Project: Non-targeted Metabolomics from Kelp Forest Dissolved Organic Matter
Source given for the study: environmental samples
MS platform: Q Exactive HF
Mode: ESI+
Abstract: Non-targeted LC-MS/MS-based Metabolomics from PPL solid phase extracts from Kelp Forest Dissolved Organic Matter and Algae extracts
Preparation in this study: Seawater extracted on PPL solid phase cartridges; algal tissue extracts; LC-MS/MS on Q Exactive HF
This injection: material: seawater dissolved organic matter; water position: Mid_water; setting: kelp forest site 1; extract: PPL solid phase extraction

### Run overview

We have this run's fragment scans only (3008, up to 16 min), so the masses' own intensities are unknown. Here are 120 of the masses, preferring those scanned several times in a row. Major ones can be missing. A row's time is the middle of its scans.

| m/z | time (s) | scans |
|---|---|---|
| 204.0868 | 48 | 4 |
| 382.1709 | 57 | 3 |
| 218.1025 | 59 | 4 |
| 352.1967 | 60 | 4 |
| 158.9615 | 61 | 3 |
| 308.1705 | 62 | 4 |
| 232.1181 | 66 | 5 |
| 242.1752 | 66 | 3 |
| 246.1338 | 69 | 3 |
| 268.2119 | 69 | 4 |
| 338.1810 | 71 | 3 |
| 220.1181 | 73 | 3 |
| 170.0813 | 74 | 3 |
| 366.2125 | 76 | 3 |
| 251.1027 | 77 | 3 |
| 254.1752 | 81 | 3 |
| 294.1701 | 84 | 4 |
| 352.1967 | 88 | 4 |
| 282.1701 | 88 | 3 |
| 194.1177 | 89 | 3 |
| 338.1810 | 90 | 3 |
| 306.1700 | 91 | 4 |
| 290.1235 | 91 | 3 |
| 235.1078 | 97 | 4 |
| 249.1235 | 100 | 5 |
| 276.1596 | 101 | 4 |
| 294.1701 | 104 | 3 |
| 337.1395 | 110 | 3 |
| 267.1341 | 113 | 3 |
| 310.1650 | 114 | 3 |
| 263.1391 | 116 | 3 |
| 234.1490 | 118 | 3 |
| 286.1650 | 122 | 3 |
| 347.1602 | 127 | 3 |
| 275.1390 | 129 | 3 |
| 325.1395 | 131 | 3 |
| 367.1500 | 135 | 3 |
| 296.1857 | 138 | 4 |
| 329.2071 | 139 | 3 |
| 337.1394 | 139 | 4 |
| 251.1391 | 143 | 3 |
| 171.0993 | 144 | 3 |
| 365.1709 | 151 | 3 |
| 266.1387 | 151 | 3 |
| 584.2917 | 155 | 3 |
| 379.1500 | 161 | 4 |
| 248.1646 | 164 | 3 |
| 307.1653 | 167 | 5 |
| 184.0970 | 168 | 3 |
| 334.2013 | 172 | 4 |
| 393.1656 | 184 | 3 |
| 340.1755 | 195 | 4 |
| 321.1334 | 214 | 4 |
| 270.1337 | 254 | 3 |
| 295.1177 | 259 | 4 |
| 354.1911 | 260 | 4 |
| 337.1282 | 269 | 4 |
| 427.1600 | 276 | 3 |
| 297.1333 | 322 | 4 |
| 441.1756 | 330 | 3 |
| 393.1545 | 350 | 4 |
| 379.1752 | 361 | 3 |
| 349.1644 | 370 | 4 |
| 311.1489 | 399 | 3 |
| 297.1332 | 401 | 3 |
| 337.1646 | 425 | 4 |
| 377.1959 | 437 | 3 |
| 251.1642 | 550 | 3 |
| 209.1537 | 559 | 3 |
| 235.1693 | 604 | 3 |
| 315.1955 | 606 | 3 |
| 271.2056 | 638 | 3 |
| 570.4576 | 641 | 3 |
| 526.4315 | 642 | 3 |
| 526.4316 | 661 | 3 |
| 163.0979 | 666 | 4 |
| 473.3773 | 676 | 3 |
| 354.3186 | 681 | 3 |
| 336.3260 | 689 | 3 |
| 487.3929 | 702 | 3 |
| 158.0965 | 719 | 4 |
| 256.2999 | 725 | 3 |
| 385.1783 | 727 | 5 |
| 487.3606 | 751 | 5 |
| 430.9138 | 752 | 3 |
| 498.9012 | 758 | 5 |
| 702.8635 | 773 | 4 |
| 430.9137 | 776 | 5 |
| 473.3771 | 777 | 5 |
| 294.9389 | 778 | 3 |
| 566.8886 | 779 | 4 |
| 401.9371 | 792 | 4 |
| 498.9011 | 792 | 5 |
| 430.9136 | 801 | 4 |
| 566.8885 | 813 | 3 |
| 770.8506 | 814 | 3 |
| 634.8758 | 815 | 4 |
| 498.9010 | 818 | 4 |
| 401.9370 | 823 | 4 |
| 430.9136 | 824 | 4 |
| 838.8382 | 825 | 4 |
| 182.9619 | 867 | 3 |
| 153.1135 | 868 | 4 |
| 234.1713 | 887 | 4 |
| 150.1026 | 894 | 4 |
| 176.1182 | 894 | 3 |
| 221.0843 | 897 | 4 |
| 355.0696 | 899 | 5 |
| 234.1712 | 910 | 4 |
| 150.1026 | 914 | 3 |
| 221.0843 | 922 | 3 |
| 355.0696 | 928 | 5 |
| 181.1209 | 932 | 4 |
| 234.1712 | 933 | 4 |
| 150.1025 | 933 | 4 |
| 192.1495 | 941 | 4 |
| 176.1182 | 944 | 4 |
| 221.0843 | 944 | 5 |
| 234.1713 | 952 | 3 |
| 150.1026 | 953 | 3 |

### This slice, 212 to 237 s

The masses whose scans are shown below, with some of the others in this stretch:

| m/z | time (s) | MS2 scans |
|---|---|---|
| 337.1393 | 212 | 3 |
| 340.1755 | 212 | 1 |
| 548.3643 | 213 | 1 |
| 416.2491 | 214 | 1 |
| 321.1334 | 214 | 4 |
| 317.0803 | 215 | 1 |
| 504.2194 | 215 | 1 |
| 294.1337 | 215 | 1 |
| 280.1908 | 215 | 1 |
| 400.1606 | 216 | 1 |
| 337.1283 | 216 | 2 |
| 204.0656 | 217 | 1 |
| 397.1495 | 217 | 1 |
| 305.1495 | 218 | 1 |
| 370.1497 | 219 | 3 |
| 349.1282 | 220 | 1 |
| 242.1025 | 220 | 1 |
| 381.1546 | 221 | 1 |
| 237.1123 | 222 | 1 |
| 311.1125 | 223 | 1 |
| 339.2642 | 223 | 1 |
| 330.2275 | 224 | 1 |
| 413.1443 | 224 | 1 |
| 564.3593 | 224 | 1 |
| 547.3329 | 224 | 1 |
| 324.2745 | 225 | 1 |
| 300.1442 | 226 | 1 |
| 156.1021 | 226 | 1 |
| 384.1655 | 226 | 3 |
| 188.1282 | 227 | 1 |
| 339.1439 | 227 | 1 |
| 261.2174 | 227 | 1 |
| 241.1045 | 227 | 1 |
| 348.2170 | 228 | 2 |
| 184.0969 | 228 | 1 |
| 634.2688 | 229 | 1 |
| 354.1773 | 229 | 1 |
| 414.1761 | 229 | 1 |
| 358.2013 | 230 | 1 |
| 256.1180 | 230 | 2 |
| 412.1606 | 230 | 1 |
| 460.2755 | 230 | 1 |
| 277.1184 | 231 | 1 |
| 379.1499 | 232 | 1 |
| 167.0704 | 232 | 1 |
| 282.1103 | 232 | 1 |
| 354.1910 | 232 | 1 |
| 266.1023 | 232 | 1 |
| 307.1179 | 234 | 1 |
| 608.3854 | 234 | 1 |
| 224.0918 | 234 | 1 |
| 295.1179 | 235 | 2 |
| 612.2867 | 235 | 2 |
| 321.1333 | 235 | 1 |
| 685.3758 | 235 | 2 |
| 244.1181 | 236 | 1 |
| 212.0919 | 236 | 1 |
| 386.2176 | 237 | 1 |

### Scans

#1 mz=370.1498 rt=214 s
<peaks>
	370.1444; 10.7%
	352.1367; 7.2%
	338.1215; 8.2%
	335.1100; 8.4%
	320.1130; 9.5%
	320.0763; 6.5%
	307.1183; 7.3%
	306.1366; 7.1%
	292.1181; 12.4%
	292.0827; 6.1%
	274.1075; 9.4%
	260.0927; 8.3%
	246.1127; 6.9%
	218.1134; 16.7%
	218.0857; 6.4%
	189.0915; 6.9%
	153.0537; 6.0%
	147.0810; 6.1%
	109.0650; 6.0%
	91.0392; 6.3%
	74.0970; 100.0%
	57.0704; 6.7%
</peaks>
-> Tentative composition C17H24NO8+.
Annotated peaks: 57.0704 C4H9+ | 74.0970 C4H12N+ | 91.0392 C3H7O3+ | 109.0650 C7H9O+ | 147.0810 C10H11O+ | 189.0915 C12H13O2+ | 246.1127 C14H16NO3+ | 260.0927 C14H14NO4+ | 274.1075 C15H16NO4+ | 292.0827 C14H14NO6+ | 292.1181 C15H18NO5+ (C2H6O3 lost) | 307.1183 C16H19O6+ (CH5NO2 lost) | 320.1130 C16H18NO6+

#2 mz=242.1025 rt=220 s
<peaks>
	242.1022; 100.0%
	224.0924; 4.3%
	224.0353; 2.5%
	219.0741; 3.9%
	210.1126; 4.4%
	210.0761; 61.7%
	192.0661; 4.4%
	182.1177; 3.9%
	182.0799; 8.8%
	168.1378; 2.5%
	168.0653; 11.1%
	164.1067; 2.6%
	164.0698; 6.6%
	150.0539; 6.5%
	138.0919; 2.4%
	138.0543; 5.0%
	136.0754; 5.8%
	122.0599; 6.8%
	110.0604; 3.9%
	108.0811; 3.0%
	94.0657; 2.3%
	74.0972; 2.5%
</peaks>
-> Likely formula C11H15NO5 ([M+H]+, ion C11H16NO5+).
Annotated peaks: 74.0972 C4H12N+ | 108.0811 C7H10N+ | 110.0604 C6H8NO+ | 122.0599 C7H8NO+ | 136.0754 C8H10NO+ | 138.0543 C7H8NO2+ | 164.1067 C10H14NO+ (CH2O4 lost) | 168.0653 C8H10NO3+ (C3H6O2 lost) | 192.0661 C10H10NO3+ | 210.0761 C10H12NO4+ (CH4O lost) | 224.0924 C11H14NO4+ (H2O lost) | 242.1022 precursor

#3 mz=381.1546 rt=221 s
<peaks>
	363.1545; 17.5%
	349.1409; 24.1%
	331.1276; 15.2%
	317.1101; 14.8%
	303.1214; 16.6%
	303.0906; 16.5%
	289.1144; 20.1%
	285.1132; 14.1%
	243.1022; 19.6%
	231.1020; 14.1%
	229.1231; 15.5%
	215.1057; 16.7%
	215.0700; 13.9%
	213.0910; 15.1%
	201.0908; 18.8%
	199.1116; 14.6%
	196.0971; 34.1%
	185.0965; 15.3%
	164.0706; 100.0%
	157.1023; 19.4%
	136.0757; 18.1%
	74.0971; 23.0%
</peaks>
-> Tentative composition C19H25O8+. Another ion of the same compound would help confirm this.
Annotated peaks: 157.1023 C12H13+ | 185.0965 C13H13O+ | 199.1116 C14H15O+ | 201.0908 C13H13O2+ | 213.0910 C14H13O2+ | 215.0700 C13H11O3+ | 229.1231 C15H17O2+ | 231.1020 C14H15O3+ | 243.1022 C15H15O3+ | 285.1132 C17H17O4+

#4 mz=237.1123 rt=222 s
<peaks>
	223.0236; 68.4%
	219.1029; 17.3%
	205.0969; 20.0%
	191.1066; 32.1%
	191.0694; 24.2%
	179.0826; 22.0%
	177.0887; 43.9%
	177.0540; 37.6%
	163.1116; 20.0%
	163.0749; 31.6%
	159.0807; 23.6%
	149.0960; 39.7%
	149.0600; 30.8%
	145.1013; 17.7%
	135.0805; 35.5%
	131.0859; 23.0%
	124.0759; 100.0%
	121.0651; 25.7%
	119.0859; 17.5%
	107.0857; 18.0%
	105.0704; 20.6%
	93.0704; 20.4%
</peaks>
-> Neutral losses: H2O to 219.1029, CH2O2 to 191.1066, C2H2O3 to 163.1116, C5H8O4 to 105.0704. Low-mass fragments fit 163.1116 C11H15O+, 149.0960 C10H13O+, 145.1013 C11H13+, 135.0805 C9H11O+, 131.0859 C10H11+, 121.0651 C8H9O+, 119.0859 C9H11+, 107.0857 C8H11+, 105.0704 C8H9+, 93.0704 C7H9+. No formula scored well. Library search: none.

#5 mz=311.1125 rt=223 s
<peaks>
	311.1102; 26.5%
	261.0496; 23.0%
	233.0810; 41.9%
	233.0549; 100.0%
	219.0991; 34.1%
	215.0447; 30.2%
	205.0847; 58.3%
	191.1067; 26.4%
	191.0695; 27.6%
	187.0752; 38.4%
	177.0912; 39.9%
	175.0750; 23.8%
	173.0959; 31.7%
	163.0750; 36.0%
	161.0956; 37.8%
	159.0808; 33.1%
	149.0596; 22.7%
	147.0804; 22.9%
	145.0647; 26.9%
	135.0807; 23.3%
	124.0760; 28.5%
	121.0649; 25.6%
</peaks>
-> Tentative composition C15H19O7+.
Annotated peaks: 121.0649 C8H9O+ | 135.0807 C9H11O+ | 145.0647 C10H9O+ | 147.0804 C10H11O+ | 149.0596 C9H9O2+ | 159.0808 C11H11O+ | 161.0956 C11H13O+ | 163.0750 C10H11O2+ | 173.0959 C12H13O+ | 175.0750 C11H11O2+ | 177.0912 C11H13O2+ | 187.0752 C12H11O2+ | 191.1067 C12H15O2+ | 233.0810 C13H13O4+ (C2H6O3 lost) | 311.1102 precursor

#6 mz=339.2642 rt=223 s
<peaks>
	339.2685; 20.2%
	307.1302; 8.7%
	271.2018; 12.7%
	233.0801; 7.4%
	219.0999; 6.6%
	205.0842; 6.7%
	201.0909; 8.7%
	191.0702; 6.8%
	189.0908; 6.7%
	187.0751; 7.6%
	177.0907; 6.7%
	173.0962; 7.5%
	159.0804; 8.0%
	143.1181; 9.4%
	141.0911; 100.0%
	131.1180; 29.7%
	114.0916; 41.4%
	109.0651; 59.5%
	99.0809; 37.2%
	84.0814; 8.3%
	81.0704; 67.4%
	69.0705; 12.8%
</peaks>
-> Tentative composition C19H35N2O3+.
Annotated peaks: 69.0705 C5H9+ | 81.0704 C6H9+ | 84.0814 C5H10N+ | 99.0809 C6H11O+ | 109.0651 C7H9O+ | 114.0916 C6H12NO+ | 131.1180 C6H15N2O+ | 141.0911 C8H13O2+ | 143.1181 C7H15N2O+ | 159.0804 C11H11O+ | 173.0962 C12H13O+ | 177.0907 C11H13O2+ | 271.2018 C14H27N2O3+ (C5H8 lost) | 339.2685 precursor

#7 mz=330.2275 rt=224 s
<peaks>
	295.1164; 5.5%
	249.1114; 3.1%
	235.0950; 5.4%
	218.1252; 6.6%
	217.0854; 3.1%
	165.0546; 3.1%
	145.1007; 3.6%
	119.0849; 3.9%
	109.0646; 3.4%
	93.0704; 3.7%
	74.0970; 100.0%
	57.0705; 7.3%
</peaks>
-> Tentative composition C17H32NO5+.
Annotated peaks: 57.0705 C4H9+ | 74.0970 C4H12N+

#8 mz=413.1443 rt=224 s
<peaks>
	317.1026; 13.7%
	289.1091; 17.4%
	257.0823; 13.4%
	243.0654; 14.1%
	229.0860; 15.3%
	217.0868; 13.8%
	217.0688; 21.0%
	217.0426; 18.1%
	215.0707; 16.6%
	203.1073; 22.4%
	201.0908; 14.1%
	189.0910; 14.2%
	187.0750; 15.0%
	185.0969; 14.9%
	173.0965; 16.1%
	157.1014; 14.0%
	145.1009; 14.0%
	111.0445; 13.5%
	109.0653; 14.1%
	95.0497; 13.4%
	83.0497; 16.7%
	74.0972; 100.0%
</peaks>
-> Tentative composition C19H25O10+.
Annotated peaks: 83.0497 C5H7O+ | 95.0497 C6H7O+ | 109.0653 C7H9O+ | 111.0445 C6H7O2+ | 145.1009 C11H13+ | 157.1014 C12H13+ | 173.0965 C12H13O+ | 185.0969 C13H13O+ | 187.0750 C12H11O2+ | 189.0910 C12H13O2+ | 201.0908 C13H13O2+ | 203.1073 C13H15O2+ | 215.0707 C13H11O3+ | 217.0868 C13H13O3+ | 229.0860 C14H13O3+ | 317.1026 C17H17O6+

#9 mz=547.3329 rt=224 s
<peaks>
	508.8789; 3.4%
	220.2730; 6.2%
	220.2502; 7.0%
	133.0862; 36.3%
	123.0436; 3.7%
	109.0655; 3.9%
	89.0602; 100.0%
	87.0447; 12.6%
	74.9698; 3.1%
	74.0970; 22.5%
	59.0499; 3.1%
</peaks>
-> Likely dodecaethylene glycol, OCCOCCOCCOCCOCCOCCOCCOCCOCCOCCOCCOCCO (C24H50O13, [M+H]+).
Possible structures for C24H50O13 [M+H]+ (probability): dodecaethylene glycol, OCCOCCOCCOCCOCCOCCOCCOCCOCCOCCOCCOCCO: 0.81 | none of these: 0.19
Annotated peaks: 87.0447 C4H7O2+ | 89.0602 C4H9O2+ from *CCOCCO | 133.0862 C6H13O3+ from *CCOCCOCCO

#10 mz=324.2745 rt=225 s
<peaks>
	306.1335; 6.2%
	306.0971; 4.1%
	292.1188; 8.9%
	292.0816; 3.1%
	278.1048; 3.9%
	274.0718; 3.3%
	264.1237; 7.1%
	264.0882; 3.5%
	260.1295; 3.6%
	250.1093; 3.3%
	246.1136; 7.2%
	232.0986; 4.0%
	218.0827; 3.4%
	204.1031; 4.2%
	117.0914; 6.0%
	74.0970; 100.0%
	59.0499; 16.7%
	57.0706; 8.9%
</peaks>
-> Tentative composition C16H38NO5+.
Annotated peaks: 57.0706 C4H9+ | 59.0499 C3H7O+ | 117.0914 C6H13O2+

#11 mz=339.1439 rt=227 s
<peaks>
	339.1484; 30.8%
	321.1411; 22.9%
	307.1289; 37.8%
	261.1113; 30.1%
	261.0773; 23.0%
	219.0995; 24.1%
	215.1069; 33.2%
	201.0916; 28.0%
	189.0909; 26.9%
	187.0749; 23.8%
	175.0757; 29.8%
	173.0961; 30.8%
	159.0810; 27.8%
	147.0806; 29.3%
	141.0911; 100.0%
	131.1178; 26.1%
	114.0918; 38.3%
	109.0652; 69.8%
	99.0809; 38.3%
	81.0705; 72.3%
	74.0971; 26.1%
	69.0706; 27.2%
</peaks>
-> Likely formula C17H22O7 ([M+H]+, ion C17H23O7+).
Annotated peaks: 69.0706 C5H9+ | 81.0705 C6H9+ | 99.0809 C6H11O+ | 109.0652 C7H9O+ | 141.0911 C8H13O2+ | 147.0806 C10H11O+ | 159.0810 C11H11O+ | 173.0961 C12H13O+ | 175.0757 C11H11O2+ | 187.0749 C12H11O2+ | 189.0909 C12H13O2+ | 201.0916 C13H13O2+ | 215.1069 C14H15O2+ | 339.1484 precursor

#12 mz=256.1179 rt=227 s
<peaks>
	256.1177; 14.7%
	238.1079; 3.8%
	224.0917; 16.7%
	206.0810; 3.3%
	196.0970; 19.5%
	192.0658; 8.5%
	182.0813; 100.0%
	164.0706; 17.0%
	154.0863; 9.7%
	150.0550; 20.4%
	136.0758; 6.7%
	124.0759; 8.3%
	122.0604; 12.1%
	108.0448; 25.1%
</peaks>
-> The ion is C12H18NO5+.
Annotated peaks: 108.0448 C6H6NO+ | 122.0604 C7H8NO+ | 124.0759 C7H10NO+ | 136.0758 C8H10NO+ | 150.0550 C8H8NO2+ | 154.0863 C8H12NO2+ | 164.0706 C9H10NO2+ (C3H8O3 lost) | 182.0813 C9H12NO3+ (C3H6O2 lost) | 192.0658 C10H10NO3+ | 196.0970 C10H14NO3+ (C2H4O2 lost) | 224.0917 C11H14NO4+ (CH4O lost) | 256.1177 precursor

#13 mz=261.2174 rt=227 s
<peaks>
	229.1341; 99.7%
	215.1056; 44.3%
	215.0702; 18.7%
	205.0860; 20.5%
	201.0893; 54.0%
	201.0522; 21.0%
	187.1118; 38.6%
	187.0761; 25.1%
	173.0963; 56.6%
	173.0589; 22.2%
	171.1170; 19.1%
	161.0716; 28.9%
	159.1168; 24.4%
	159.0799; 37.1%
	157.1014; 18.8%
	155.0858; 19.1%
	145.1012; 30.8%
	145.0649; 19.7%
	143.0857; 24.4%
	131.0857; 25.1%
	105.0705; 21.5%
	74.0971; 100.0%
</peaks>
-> No formula scored well. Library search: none.

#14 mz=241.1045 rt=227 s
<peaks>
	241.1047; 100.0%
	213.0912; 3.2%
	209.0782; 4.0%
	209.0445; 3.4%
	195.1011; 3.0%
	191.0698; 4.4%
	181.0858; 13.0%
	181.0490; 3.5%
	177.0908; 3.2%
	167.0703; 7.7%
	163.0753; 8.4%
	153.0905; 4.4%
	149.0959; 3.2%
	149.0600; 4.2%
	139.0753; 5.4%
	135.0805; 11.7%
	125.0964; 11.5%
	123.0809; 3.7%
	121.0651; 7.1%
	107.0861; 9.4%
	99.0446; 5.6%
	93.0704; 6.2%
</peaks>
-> Likely formula C10H18O5 ([M+Na]+, ion C10H18NaO5+). Another ion of the same compound would help confirm this.
Annotated peaks: 93.0704 C7H9+ | 99.0446 C5H7O2+ | 107.0861 C8H11+ | 121.0651 C8H9O+ | 123.0809 C8H11O+ | 125.0964 C8H13O+ | 135.0805 C9H11O+ | 139.0753 C8H11O2+ | 149.0600 C9H9O2+ | 149.0959 C10H13O+ | 153.0905 C9H13O2+ | 163.0753 C10H11O2+ | 167.0703 C9H11O3+ | 181.0858 C10H13O3+ | 209.0782 C9H14NaO4+ (CH4O lost) | 241.1047 precursor

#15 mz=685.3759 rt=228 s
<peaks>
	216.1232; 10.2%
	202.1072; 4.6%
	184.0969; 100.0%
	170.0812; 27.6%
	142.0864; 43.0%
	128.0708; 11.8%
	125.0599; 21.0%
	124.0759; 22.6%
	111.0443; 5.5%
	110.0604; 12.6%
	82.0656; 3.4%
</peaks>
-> Low-mass fragments fit 170.0812 C8H12NO3+, 142.0864 C7H12NO2+, 128.0708 C6H10NO2+, 125.0599 C7H9O2+, 124.0759 C7H10NO+, 111.0443 C6H7O2+, 110.0604 C6H8NO+. Formula candidates: C30H57N2O15+, score 0.21. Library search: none.

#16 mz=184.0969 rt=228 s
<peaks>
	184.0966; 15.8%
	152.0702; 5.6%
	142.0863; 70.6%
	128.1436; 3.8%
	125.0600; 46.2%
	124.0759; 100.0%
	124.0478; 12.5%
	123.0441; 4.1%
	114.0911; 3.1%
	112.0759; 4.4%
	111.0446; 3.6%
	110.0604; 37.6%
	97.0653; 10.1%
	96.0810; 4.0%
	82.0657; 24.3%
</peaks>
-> The ion is C9H14NO3+.
Annotated peaks: 82.0657 C5H8N+ | 96.0810 C6H10N+ (C3H4O3 lost) | 97.0653 C6H9O+ (C3H5NO2 lost) | 110.0604 C6H8NO+ (C3H6O2 lost) | 112.0759 C6H10NO+ (C3H4O2 lost) | 123.0441 C7H7O2+ (C2H7NO lost) | 124.0759 C7H10NO+ (C2H4O2 lost) | 125.0600 C7H9O2+ (C2H5NO lost) | 142.0863 C7H12NO2+ (C2H2O lost) | 152.0702 C8H10NO2+ (CH4O lost) | 184.0966 precursor

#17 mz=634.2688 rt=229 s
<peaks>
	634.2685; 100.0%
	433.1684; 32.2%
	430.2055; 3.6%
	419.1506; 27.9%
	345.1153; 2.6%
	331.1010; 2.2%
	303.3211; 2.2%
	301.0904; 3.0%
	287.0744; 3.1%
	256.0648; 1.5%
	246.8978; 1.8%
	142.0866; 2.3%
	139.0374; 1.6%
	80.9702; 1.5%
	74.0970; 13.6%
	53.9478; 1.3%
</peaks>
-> Likely formula C26H45NO15 ([M+Na]+, ion C26H45NNaO15+). Another ion of the same compound would help confirm this.
Annotated peaks: 74.0970 C4H12N+ | 139.0374 C5H8NaO3+ | 142.0866 C7H12NO2+ | 287.0744 C10H16NaO8+ | 301.0904 C11H18NaO8+ | 331.1010 C12H20NaO9+ | 430.2055 C18H33NNaO9+ | 433.1684 C17H30NaO11+ | 634.2685 precursor

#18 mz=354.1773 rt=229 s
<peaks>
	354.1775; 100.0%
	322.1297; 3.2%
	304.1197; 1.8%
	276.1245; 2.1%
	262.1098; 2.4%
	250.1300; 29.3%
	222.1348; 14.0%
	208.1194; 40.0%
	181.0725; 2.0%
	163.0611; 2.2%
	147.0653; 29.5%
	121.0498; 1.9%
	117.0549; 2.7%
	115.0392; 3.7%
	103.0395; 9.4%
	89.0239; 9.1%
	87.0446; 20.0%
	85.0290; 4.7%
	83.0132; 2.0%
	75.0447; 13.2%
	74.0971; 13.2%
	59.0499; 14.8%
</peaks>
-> Tentative composition C15H24N5O5+.
Annotated peaks: 59.0499 C3H7O+ | 74.0971 C4H12N+ | 75.0447 C3H7O2+ | 83.0132 C4H3O2+ | 85.0290 C4H5O2+ | 87.0446 C4H7O2+ | 89.0239 C3H5O3+ | 103.0395 C4H7O3+ | 115.0392 C5H7O3+ | 117.0549 C5H9O3+ | 121.0498 C4H9O4+ | 147.0653 C6H11O4+ | 181.0725 C7H9N4O2+ | 208.1194 C9H14N5O+ | 222.1348 C10H16N5O+ | 250.1300 C11H16N5O2+ | 354.1775 precursor

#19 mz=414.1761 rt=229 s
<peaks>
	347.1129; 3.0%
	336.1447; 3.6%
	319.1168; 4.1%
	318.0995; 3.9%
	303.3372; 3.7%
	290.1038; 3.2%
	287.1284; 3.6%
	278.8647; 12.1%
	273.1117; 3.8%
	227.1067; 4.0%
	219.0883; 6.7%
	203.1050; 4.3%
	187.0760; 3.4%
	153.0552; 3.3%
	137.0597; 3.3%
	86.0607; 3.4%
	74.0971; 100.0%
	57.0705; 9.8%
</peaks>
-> Tentative composition C19H28NO9+.
Possible structures (probability): Hirsutolide, CC(=O)OCC1=C2C(=CC3(C)CCC(O)(O3)C(C)(O)CC2OC(C)=O)OC1=O as [M+NH4]+: 0.10 | CCN(CC)Cc1c(O)c(OC)c(O)c2c1C(=O)OC1C2OC(CO)C(O)C1O as [M+H]+: 0.06 | none of these: 0.84
Annotated peaks: 57.0705 C4H9+ | 74.0971 C4H12N+ | 227.1067 C15H15O2+

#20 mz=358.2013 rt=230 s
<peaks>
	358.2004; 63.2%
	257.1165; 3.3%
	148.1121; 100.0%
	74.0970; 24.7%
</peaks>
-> Tentative composition C21H28NO4+.
Annotated peaks: 74.0970 C4H12N+ | 148.1121 C10H14N+ | 358.2004 precursor

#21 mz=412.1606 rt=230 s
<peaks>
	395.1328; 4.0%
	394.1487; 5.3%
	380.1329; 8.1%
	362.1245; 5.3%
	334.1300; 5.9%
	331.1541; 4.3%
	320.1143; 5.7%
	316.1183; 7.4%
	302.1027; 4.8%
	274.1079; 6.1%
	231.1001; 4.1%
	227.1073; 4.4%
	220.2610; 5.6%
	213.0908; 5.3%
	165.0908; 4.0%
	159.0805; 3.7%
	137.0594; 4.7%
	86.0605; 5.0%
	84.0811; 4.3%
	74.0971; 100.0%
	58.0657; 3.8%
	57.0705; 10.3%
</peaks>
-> Tentative composition C19H26NO9+.
Annotated peaks: 57.0705 C4H9+ | 74.0971 C4H12N+ | 84.0811 C5H10N+ | 86.0605 C4H8NO+ | 137.0594 C8H9O2+ | 213.0908 C14H13O2+ | 227.1073 C15H15O2+ | 274.1079 C15H16NO4+ | 302.1027 C16H16NO5+ | 316.1183 C17H18NO5+ | 320.1143 C16H18NO6+ (C3H8O3 lost) | 334.1300 C17H20NO6+ (C2H6O3 lost) | 362.1245 C18H20NO7+

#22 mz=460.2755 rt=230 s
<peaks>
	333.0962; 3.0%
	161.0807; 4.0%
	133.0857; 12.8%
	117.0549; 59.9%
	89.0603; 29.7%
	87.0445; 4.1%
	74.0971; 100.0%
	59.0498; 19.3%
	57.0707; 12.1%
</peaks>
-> Tentative composition C19H42NO11+.
Annotated peaks: 57.0707 C4H9+ | 59.0498 C3H7O+ | 87.0445 C4H7O2+ | 89.0603 C4H9O2+ | 117.0549 C5H9O3+ | 133.0857 C6H13O3+

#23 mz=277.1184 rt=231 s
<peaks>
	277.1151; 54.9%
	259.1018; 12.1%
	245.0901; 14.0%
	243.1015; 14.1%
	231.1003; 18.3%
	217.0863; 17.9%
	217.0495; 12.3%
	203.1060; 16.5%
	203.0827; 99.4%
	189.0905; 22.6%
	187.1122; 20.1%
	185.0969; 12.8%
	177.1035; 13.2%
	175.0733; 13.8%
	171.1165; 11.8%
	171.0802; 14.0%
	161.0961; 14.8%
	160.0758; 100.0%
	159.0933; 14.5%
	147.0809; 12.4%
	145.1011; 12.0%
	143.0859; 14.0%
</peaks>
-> Low-mass fragments fit 161.0961 C11H13O+, 145.1011 C11H13+, 143.0859 C11H11+. No formula scored well. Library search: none.

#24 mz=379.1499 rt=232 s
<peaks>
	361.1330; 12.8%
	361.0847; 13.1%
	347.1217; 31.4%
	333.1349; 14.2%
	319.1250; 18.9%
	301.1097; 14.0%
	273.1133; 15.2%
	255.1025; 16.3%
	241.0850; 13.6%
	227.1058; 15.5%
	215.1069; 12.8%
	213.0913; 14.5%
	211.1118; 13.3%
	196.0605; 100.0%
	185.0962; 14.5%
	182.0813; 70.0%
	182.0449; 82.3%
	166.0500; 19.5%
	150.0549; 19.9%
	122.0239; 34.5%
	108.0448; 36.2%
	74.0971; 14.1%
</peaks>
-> Tentative composition C18H23N2O7+.
Annotated peaks: 74.0971 C4H12N+ | 108.0448 C6H6NO+ | 122.0239 C6H4NO2+ | 150.0549 C8H8NO2+ | 166.0500 C8H8NO3+ | 182.0449 C8H8NO4+ | 182.0813 C9H12NO3+ | 185.0962 C13H13O+ | 196.0605 C9H10NO4+ | 211.1118 C15H15O+ | 213.0913 C14H13O2+ | 215.1069 C14H15O2+ | 255.1025 C16H15O3+ | 273.1133 C16H17O4+

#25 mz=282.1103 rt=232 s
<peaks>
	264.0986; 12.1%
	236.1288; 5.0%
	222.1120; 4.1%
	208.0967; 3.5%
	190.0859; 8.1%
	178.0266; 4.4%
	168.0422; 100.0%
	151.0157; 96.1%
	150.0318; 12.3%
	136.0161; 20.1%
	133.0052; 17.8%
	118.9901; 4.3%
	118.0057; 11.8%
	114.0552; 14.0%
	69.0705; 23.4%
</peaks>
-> Likely calcium adduct ion: CaC8H22N2O6+.

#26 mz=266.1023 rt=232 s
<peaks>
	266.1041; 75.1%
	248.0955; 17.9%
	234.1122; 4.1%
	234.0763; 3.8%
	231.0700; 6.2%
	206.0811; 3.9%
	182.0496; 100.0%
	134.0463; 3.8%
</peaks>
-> Tentative composition C13H16NO5+. This spectrum alone may not be enough to confirm it. Much of the strong signal is not assigned to this ion.

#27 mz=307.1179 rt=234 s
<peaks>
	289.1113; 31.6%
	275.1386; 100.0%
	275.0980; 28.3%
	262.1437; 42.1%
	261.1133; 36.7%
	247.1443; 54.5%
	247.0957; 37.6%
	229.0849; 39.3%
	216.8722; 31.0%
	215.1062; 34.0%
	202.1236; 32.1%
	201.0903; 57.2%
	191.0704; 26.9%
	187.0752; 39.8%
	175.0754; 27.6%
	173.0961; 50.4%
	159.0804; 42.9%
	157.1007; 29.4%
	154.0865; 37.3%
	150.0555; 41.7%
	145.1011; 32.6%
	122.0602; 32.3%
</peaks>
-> Neutral losses: CH2O2 to 261.1133, C5H8O4 to 175.0754. Low-mass fragments fit 173.0961 C12H13O+, 159.0804 C11H11O+, 154.0865 C8H12NO2+, 145.1011 C11H13+, 122.0602 C7H8NO+. No formula scored well. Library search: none.

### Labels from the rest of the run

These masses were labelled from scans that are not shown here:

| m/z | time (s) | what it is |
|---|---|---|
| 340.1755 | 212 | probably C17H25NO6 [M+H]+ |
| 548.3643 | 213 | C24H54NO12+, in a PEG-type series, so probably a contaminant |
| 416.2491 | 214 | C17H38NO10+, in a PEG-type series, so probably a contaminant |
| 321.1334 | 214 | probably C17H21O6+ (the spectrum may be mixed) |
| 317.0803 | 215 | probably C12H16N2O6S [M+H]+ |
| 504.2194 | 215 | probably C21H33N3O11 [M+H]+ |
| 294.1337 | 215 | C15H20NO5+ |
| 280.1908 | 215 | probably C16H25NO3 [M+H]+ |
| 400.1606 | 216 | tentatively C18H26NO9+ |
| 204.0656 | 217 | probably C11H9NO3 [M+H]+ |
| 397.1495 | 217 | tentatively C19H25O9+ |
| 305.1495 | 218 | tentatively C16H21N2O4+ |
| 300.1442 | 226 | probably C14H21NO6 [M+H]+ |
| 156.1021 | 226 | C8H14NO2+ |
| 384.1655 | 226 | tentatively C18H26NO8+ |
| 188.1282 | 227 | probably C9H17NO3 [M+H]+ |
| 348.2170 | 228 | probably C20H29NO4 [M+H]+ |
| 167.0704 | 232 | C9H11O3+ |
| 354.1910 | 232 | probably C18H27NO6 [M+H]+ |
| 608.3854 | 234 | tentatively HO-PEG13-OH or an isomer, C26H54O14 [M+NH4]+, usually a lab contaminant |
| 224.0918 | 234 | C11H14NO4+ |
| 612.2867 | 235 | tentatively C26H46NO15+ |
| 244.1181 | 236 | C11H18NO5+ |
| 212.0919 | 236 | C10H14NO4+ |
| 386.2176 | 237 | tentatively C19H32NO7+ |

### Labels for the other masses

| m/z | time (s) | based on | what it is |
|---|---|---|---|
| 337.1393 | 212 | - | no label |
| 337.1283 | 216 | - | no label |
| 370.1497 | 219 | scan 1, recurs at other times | tentatively C17H24NO8+ (perhaps background, or a peak's tail) |
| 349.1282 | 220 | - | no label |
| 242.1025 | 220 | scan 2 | probably C11H15NO5 [M+H]+ |
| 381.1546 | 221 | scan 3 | tentatively C19H25O8+ |
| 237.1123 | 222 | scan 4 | no label |
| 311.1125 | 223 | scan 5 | tentatively C15H19O7+ |
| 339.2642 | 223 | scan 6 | tentatively C19H35N2O3+ |
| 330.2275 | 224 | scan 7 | tentatively C17H32NO5+ |
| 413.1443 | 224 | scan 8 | tentatively C19H25O10+ |
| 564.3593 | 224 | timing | probably [M+NH4]+ of the molecule that gives 547.3329 (likely dodecaethylene glycol), usually a lab contaminant |
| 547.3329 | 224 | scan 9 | likely dodecaethylene glycol, C24H50O13 [M+H]+, usually a lab contaminant |
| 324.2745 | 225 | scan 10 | tentatively C16H38NO5+ |
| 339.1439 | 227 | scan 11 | probably C17H22O7 [M+H]+ |
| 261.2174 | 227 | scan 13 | no label |
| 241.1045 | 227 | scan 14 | probably C10H18O5 [M+Na]+ |
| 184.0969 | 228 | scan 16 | C9H14NO3+ |
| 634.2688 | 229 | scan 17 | probably C26H45NO15 [M+Na]+ |
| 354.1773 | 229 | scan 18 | tentatively C15H24N5O5+ |
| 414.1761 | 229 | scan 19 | tentatively C19H28NO9+ |
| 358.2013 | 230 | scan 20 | tentatively C21H28NO4+ |
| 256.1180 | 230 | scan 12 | C12H18NO5+ |
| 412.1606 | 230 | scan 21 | tentatively C19H26NO9+ |
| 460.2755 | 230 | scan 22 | tentatively C19H42NO11+, in a PEG-type series, so probably a contaminant |
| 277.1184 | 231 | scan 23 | no label |
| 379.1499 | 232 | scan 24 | tentatively C18H23N2O7+ |
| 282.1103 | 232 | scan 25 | probably a calcium adduct ion |
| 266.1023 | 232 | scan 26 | tentatively C13H16NO5+ (the spectrum may be mixed) |
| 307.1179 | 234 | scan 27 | no label |
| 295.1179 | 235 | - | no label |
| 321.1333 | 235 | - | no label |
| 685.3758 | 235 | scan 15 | no label |

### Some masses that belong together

- At 224 s, 2 masses probably come from one molecule, likely dodecaethylene glycol (C24H50O13), usually a lab contaminant: 547.3329 [M+H]+ and 564.3593 [M+NH4]+.